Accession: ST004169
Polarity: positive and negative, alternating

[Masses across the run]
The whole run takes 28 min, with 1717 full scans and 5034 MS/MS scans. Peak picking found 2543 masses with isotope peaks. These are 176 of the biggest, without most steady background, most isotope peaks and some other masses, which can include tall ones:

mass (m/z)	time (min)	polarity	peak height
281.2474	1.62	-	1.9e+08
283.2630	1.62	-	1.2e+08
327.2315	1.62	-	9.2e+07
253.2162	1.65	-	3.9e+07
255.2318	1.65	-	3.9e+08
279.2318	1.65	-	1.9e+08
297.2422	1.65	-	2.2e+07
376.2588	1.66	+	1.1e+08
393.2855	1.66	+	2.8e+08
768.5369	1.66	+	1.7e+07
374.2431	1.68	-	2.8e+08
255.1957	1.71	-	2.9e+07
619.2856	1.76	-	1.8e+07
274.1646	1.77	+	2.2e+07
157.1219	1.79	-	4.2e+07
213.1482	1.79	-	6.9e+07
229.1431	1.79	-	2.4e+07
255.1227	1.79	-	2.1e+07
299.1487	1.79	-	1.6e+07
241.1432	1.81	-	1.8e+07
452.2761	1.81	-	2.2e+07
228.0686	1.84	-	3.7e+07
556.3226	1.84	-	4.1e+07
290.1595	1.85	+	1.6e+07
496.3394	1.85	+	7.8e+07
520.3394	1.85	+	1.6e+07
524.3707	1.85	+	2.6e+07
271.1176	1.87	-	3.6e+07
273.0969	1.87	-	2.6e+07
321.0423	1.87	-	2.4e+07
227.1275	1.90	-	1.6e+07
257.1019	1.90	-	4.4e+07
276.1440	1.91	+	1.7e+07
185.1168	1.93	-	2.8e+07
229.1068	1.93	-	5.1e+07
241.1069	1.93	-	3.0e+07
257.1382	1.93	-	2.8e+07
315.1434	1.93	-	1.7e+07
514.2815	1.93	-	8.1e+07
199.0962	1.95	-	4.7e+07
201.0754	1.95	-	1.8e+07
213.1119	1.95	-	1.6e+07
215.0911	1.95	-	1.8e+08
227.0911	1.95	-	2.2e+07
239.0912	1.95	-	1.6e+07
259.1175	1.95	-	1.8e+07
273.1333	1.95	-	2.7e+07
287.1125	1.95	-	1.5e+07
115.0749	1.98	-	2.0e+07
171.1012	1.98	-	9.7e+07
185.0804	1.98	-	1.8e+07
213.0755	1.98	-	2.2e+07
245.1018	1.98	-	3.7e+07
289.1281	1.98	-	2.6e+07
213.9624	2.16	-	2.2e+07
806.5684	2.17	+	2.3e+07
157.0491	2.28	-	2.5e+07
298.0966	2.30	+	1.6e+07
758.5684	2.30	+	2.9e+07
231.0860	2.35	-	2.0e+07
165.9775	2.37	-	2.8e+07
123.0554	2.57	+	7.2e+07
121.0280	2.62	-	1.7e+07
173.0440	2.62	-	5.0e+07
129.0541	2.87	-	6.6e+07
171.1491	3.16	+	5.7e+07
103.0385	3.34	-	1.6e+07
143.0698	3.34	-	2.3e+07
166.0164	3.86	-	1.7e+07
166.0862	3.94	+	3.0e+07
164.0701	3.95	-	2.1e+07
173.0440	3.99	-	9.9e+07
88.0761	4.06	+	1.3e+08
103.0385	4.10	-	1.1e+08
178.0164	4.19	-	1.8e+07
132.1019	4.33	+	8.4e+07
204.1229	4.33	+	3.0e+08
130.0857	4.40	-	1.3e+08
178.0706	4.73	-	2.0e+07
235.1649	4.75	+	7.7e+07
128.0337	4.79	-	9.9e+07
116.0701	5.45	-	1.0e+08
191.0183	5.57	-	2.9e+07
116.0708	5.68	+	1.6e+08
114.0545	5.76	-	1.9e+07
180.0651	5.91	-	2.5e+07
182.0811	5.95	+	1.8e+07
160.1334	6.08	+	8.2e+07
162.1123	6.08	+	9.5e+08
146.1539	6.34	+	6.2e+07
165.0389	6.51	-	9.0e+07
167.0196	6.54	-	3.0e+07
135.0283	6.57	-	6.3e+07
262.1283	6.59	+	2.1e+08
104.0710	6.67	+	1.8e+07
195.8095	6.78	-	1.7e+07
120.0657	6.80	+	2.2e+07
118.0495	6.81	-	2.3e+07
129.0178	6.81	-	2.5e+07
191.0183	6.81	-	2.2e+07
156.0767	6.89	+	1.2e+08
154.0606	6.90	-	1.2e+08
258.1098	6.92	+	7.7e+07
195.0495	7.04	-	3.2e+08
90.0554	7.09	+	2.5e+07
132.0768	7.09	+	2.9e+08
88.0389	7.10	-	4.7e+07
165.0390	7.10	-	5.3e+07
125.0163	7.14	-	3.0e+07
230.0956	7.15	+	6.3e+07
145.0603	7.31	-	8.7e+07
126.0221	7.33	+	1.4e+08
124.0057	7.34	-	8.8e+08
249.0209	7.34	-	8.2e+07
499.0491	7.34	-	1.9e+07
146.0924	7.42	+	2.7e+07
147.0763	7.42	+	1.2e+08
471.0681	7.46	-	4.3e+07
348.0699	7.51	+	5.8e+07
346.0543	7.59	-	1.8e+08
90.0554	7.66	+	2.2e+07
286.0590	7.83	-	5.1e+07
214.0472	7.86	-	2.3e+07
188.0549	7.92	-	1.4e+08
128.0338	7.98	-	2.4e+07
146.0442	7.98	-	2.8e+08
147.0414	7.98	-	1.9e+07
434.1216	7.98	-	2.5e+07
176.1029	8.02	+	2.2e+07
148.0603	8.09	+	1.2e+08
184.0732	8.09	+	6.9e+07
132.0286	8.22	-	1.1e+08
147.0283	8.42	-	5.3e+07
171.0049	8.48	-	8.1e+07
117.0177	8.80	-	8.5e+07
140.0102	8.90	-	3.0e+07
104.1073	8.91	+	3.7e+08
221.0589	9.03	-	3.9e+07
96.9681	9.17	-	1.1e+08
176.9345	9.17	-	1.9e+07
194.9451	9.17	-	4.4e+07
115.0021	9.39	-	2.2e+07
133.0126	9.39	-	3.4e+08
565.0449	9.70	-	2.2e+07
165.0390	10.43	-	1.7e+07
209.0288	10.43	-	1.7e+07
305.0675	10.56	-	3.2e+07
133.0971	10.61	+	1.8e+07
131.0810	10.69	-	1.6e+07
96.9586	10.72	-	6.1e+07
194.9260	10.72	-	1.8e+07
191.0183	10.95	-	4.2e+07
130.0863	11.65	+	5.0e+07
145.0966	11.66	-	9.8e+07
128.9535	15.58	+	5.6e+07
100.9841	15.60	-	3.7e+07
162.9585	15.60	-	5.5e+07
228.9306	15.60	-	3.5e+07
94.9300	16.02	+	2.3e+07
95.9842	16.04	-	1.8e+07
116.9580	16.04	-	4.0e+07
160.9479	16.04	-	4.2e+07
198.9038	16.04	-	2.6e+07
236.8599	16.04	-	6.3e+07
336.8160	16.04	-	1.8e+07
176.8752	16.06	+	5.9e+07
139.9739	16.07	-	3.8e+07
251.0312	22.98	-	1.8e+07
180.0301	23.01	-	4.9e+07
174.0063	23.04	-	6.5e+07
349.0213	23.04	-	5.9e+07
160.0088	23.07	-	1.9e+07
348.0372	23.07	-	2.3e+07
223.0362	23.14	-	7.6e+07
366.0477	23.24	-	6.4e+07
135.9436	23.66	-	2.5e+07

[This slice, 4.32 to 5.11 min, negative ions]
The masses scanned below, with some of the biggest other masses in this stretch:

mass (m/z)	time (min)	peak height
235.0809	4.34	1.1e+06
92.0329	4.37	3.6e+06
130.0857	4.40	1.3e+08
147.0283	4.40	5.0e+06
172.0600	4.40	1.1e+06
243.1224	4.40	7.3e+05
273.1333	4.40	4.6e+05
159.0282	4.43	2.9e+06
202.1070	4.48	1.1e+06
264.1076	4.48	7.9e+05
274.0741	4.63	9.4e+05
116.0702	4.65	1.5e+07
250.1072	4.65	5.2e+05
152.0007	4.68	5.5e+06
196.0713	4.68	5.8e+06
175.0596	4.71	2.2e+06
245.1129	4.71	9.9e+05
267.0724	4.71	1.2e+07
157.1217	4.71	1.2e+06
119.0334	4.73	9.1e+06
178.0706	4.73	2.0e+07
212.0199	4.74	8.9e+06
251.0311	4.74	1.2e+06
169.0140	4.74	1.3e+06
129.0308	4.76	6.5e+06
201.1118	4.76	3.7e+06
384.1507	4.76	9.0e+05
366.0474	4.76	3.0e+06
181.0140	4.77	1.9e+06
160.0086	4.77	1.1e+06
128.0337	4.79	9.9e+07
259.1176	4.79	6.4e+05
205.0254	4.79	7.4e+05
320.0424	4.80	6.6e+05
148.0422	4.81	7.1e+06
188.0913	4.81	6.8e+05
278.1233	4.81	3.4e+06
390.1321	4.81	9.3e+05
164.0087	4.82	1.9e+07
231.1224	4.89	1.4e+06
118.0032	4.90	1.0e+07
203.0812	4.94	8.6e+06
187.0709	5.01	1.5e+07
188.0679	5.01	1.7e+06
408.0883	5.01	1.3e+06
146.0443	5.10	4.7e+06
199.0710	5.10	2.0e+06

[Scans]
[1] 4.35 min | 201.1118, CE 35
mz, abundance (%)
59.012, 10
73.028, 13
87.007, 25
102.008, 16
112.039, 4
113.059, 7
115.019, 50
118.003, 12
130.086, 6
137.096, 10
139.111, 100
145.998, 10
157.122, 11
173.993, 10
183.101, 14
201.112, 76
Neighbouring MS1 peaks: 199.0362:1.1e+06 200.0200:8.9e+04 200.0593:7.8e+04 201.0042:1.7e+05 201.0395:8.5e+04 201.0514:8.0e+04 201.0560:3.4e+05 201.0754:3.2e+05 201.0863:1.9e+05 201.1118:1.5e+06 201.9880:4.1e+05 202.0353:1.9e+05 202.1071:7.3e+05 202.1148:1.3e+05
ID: Likely formula C10H18O4 ([M-H]-, ion C10H17O4-). Some main peaks are unassigned, so the spectrum may be mixed.

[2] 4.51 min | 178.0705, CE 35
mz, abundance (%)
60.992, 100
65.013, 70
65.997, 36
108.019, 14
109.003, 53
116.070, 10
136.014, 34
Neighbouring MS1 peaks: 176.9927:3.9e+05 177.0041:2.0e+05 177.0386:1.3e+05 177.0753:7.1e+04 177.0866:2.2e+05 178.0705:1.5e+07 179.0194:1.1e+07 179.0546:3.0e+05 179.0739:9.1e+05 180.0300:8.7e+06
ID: Tentative formulas, best first: C6H12NO5-, score 0.67. The first would be C6H13NO5 as [M-H]-. Assuming C6H12NO5-: fragments: 116.070 C5H10NO2-, 65.997 C3NO-, 60.992 CHO3-.

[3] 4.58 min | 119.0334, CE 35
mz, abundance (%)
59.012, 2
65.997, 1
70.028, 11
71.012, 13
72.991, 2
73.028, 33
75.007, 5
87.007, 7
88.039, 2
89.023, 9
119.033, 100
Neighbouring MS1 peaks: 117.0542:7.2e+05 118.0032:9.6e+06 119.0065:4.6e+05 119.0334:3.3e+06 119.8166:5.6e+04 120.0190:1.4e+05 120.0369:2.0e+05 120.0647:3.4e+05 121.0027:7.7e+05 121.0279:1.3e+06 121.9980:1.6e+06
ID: Losses from the precursor: CH2O to 89.023, CH4O to 87.007, CH2O2 to 73.028. Low-mass fragments fit 89.023 C3H5O3-, 87.007 C3H3O3-, 75.007 C2H3O3-, 73.028 C3H5O2-, 72.991 C2HO3-, 71.012 C3H3O2-, 70.028 C3H4NO-, 59.012 C2H3O2-.

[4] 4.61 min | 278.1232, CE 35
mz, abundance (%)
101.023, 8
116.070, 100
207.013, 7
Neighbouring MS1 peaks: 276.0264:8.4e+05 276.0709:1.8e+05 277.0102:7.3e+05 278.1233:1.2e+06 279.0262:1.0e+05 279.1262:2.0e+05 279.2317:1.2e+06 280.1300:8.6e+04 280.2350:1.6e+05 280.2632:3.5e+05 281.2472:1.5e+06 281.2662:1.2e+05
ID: Ion formula C11H20NO7-; adduct and structure open. Estimated probability 1.00.
Annotated peaks:
101.023 C4H5O3-
116.070 C5H10NO2-

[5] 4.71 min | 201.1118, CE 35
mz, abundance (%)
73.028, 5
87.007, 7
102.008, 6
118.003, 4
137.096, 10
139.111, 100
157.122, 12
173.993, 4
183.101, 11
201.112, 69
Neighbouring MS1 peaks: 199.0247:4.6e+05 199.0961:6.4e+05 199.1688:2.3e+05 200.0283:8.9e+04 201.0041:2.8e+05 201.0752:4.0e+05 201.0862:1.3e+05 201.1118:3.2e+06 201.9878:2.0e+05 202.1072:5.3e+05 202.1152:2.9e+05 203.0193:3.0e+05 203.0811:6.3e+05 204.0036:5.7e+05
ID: Losses from the precursor: H2O to 183.101, CO2 to 157.122. Low-mass fragments fit 87.007 C3H3O3-.

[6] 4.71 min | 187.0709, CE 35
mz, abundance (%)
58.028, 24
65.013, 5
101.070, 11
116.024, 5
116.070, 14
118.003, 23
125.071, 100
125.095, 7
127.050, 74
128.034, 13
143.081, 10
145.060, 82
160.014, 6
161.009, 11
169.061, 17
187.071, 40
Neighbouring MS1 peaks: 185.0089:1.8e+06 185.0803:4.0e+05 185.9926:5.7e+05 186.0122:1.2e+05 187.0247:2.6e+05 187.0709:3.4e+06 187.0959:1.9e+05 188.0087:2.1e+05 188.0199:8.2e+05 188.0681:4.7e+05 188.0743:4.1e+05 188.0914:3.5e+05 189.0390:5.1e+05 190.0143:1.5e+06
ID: Ion formula C7H11N2O4-; adduct and structure open. Estimated probability 1.00.
Annotated peaks:
58.028 C2H4NO-
65.013 C3HN2-
101.070 C4H9N2O-
116.070 C5H10NO2-
125.071 C6H9N2O-
127.050 C5H7N2O2-
128.034 C5H6NO3-
143.081 C6H11N2O2-
169.061 C7H9N2O3-
187.071 precursor

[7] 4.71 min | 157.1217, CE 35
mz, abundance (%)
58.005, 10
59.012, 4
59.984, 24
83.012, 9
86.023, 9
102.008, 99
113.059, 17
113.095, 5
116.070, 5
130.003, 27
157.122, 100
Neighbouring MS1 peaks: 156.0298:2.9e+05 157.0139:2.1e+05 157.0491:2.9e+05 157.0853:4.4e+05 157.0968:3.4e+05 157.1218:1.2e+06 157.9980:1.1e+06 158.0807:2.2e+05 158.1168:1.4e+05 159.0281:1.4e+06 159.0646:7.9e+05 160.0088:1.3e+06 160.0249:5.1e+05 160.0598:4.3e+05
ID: Unknown. The spectrum may be mixed.

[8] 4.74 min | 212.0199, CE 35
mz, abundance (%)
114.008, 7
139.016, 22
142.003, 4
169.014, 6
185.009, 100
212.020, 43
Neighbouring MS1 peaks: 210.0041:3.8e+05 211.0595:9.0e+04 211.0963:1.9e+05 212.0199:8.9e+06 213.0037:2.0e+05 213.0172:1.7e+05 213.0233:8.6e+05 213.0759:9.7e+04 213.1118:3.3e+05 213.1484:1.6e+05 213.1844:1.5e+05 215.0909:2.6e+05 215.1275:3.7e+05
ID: Tentative formulas, best first: C8H6NO6-, score 0.96. The first would be C8H7NO6 as [M-H]-. Assuming C8H6NO6-: peaks explained: 185.009 C7H5O6-, 169.014 C7H5O5-. Losses from the precursor: HCN to 185.009.

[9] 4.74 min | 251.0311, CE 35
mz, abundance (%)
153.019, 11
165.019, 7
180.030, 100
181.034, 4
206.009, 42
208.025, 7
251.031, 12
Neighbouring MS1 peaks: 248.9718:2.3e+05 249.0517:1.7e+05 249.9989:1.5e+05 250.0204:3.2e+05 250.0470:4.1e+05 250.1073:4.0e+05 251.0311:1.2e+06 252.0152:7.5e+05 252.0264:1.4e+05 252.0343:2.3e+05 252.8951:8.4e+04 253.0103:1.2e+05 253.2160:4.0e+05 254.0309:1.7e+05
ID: Tentative formulas, best first: C10H7N2O6-, score 0.78. Assuming C10H7N2O6-: assigned product ions: 208.025 C9H6NO5-, 180.030 C8H6NO4-, 165.019 C8H5O4-, 153.019 C7H5O4-. Losses from the precursor: CH3NO to 206.009.

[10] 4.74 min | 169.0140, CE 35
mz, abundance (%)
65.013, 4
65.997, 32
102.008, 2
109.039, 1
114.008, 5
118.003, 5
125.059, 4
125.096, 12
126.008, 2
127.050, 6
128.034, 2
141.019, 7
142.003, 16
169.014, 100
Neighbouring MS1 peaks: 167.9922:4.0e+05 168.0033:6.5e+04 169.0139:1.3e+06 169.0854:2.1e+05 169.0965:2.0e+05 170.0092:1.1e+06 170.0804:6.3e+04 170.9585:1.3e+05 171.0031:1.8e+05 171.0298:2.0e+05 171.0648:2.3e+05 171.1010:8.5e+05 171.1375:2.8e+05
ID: Probably not a sample metabolite as such: magnesium adduct ion, MgC7H3N3O-. Estimated probability 0.65.

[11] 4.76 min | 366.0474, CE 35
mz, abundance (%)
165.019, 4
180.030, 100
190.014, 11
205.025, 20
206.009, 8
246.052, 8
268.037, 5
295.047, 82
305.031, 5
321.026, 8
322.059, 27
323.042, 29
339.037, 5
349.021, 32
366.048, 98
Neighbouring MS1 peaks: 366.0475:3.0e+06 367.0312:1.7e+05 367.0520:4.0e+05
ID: Tentative formulas, best first: C15H13ClN3O6-, score 0.18. Losses from the precursor: NH3 to 349.021, HNCO to 323.042, CO2 to 322.059, C6H8O6 to 190.014.

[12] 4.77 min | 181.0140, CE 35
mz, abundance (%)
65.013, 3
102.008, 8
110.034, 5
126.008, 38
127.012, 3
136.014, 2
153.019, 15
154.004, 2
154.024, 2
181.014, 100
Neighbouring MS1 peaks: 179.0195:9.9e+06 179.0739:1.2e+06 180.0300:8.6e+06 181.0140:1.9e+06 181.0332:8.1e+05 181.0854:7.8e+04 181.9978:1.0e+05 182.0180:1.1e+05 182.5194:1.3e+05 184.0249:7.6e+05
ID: Probably not a sample metabolite as such: magnesium adduct ion, MgC10H5O2-. Estimated probability 0.59.

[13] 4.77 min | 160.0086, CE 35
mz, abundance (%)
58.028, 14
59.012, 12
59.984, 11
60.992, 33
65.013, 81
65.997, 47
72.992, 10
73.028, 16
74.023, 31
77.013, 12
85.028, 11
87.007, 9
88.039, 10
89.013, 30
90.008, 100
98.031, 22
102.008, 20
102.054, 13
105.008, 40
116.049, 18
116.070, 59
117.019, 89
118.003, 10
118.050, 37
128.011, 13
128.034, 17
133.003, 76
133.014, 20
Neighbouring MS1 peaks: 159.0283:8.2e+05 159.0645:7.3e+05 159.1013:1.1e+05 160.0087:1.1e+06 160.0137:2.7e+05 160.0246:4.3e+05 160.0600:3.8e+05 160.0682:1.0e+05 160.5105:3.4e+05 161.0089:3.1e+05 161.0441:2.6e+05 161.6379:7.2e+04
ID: Unassigned. The spectrum may be mixed.

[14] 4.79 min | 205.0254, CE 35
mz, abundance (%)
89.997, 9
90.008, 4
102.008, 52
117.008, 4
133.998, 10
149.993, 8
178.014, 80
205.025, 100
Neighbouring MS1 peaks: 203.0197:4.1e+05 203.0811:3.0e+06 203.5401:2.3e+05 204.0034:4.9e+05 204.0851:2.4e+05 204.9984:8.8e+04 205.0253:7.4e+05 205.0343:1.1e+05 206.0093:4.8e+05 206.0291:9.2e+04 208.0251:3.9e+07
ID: Possibly a dimer of the ion at 102.008. Tentative formulas, best first: C9H5N2O4-, score 0.79. The first would be C9H6N2O4 as [M-H]-. Losses from the precursor: HCN to 178.014.

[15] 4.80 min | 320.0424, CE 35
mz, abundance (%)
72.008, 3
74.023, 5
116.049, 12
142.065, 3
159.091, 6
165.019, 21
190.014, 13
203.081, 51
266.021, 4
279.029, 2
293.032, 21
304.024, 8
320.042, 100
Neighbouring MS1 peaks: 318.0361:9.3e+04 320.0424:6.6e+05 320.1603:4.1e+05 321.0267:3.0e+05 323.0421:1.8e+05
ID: Losses from the precursor: HCN to 293.032. Low-mass fragments fit 74.023 C2H4NO2-, 72.008 C2H2NO2-.

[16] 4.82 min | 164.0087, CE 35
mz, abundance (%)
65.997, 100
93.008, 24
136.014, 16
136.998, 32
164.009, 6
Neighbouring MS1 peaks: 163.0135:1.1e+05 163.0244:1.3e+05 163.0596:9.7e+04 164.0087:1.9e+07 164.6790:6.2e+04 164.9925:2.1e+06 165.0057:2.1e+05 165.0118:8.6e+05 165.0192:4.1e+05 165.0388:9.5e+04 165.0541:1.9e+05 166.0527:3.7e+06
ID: Probably not a sample metabolite as such: magnesium adduct ion, MgC5H4N2O3-. Estimated probability 0.56.

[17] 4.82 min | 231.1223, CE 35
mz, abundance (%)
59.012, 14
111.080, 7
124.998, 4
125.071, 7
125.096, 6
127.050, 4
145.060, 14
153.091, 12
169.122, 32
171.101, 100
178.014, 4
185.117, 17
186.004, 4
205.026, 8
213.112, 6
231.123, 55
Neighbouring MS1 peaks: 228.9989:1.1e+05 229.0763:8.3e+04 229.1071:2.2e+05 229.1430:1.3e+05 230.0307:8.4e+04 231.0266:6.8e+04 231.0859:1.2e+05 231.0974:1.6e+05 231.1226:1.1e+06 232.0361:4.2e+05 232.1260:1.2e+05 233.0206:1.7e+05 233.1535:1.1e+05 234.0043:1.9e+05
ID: Ion formula C11H19O5-; adduct and structure open. Estimated probability 1.00. Likely class: Hydroxy acids and derivatives.
Annotated peaks:
59.012 C2H3O2-
111.080 C7H11O-
125.096 C8H13O-
153.091 C9H13O2-
169.122 C10H17O2-
171.101 C9H15O3-
185.117 C10H17O3-
213.112 C11H17O4-
231.123 precursor

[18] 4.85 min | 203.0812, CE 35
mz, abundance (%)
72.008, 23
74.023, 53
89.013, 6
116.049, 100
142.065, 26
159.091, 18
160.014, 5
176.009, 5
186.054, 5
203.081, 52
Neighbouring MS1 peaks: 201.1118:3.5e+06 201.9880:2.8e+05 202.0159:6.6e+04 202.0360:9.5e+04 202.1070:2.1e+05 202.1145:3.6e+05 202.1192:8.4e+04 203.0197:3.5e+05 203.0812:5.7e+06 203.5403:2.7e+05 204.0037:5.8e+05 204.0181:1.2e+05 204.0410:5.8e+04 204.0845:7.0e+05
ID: Neutral formula C11H12N2O2 ([M-H]-); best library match Tryptophan, SMILES NC(Cc1c[nH]c2ccccc12)C(=O)O.
Annotated peaks:
72.008 C2H2NO2-
74.023 C2H4NO2- glycinate
116.049 C8H6N- (*c1c[nH]c2ccccc12)
159.091 C10H11N2-
203.081 precursor

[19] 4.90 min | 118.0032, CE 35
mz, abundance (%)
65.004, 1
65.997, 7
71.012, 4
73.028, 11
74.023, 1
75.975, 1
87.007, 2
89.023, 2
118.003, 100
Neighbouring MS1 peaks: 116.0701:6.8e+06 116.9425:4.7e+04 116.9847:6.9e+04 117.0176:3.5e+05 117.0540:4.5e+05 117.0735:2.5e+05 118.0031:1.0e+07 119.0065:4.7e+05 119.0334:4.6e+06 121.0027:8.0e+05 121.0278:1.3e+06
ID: Not annotated.

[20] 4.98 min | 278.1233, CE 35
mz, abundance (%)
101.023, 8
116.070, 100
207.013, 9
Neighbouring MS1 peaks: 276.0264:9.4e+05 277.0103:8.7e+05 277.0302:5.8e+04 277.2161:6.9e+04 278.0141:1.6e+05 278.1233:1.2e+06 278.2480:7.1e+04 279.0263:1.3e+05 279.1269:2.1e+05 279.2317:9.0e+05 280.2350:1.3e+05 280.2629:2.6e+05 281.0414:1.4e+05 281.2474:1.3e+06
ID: Ion formula C11H20NO7-; adduct and structure open. Estimated probability 1.00.
Annotated peaks:
101.023 C4H5O3-
116.070 C5H10NO2-

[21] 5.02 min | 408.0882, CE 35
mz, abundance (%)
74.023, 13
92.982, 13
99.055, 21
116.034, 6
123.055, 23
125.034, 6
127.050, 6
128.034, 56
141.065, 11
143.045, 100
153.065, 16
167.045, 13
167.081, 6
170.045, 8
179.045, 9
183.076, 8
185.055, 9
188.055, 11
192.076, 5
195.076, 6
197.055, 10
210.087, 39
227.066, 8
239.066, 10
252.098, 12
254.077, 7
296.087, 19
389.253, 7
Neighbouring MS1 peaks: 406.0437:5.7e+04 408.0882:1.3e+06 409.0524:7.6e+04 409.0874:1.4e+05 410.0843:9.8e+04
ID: Likely formula C14H23N3O7S2 ([M-H]-, ion C14H22N3O7S2-). Estimated probability 0.97.
Ranked candidates for C14H23N3O7S2 [M-H]-:
CSCSCC(NC(=O)C(CCC(=O)O)NC(C)=O)C(=O)NCC(=O)O (0.05)
CSCSCC(NC(=O)CCC(NC(C)=O)C(=O)O)C(=O)NCC(=O)O (in silico) (0.04)
CCSSCC(NC(=O)CCC(NC(C)=O)C(=O)O)C(=O)NCC(=O)O (in silico) (0.03)
something else (0.88)
Annotated peaks:
74.023 C2H4NO2-
99.055 C4H7N2O-
123.055 C6H7N2O-
127.050 C5H7N2O2-
128.034 C5H6NO3-
141.065 C6H9N2O2-
252.098 C11H14N3O4-

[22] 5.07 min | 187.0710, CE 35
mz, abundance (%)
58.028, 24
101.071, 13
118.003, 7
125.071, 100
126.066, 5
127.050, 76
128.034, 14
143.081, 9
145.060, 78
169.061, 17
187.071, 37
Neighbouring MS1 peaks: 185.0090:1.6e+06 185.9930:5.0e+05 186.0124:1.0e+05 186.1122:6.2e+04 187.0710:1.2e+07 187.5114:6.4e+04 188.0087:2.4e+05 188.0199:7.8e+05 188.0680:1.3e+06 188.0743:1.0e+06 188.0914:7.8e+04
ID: Level 2: Aceglutamide | C7H12N2O4 | [M-H]- | CC(=O)NC(CCC(N)=O)C(=O)O.
Annotated peaks:
58.028 C2H4NO-
101.071 C4H9N2O-
125.071 C6H9N2O-
127.050 C5H7N2O2-
128.034 C5H6NO3-
145.060 C5H9N2O3-
169.061 C7H9N2O3-
187.071 precursor

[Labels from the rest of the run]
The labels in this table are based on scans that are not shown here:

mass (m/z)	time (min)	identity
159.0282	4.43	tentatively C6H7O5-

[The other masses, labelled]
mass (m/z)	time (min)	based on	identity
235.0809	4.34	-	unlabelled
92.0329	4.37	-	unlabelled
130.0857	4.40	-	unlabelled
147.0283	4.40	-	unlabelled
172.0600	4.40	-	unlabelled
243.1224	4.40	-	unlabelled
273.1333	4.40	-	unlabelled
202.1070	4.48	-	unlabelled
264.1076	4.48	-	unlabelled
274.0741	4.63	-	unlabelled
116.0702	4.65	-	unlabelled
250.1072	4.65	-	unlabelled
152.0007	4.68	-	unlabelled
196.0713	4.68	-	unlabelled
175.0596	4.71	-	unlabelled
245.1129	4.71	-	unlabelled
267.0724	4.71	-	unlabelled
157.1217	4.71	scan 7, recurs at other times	unlabelled (perhaps background, or a peak's tail)
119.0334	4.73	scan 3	unlabelled
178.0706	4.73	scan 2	unlabelled
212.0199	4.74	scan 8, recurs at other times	unlabelled (perhaps background, or a peak's tail)
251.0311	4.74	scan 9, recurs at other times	unlabelled (perhaps background, or a peak's tail)
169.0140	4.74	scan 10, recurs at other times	probably a magnesium adduct ion (perhaps background, or a peak's tail)
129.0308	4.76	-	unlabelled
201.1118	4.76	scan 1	probably C10H18O4 [M-H]- (the spectrum may be mixed)
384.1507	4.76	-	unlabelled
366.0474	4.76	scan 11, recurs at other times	unlabelled (perhaps background, or a peak's tail)
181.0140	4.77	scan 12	probably a magnesium adduct ion
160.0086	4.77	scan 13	unlabelled
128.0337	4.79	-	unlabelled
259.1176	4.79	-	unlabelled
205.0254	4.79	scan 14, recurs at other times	unlabelled (perhaps background, or a peak's tail)
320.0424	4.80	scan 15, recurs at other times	unlabelled (perhaps background, or a peak's tail)
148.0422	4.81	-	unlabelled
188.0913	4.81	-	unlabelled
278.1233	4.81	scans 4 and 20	C11H20NO7-
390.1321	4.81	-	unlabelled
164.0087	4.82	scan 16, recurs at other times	probably a magnesium adduct ion (perhaps background, or a peak's tail)
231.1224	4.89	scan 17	C11H19O5-
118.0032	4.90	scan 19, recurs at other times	unlabelled (perhaps background, or a peak's tail)
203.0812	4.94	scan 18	putatively Tryptophan, C11H12N2O2 [M-H]-
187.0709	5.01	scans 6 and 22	putatively Aceglutamide, C7H12N2O4 [M-H]-
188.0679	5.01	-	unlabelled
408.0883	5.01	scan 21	probably C14H23N3O7S2 [M-H]-
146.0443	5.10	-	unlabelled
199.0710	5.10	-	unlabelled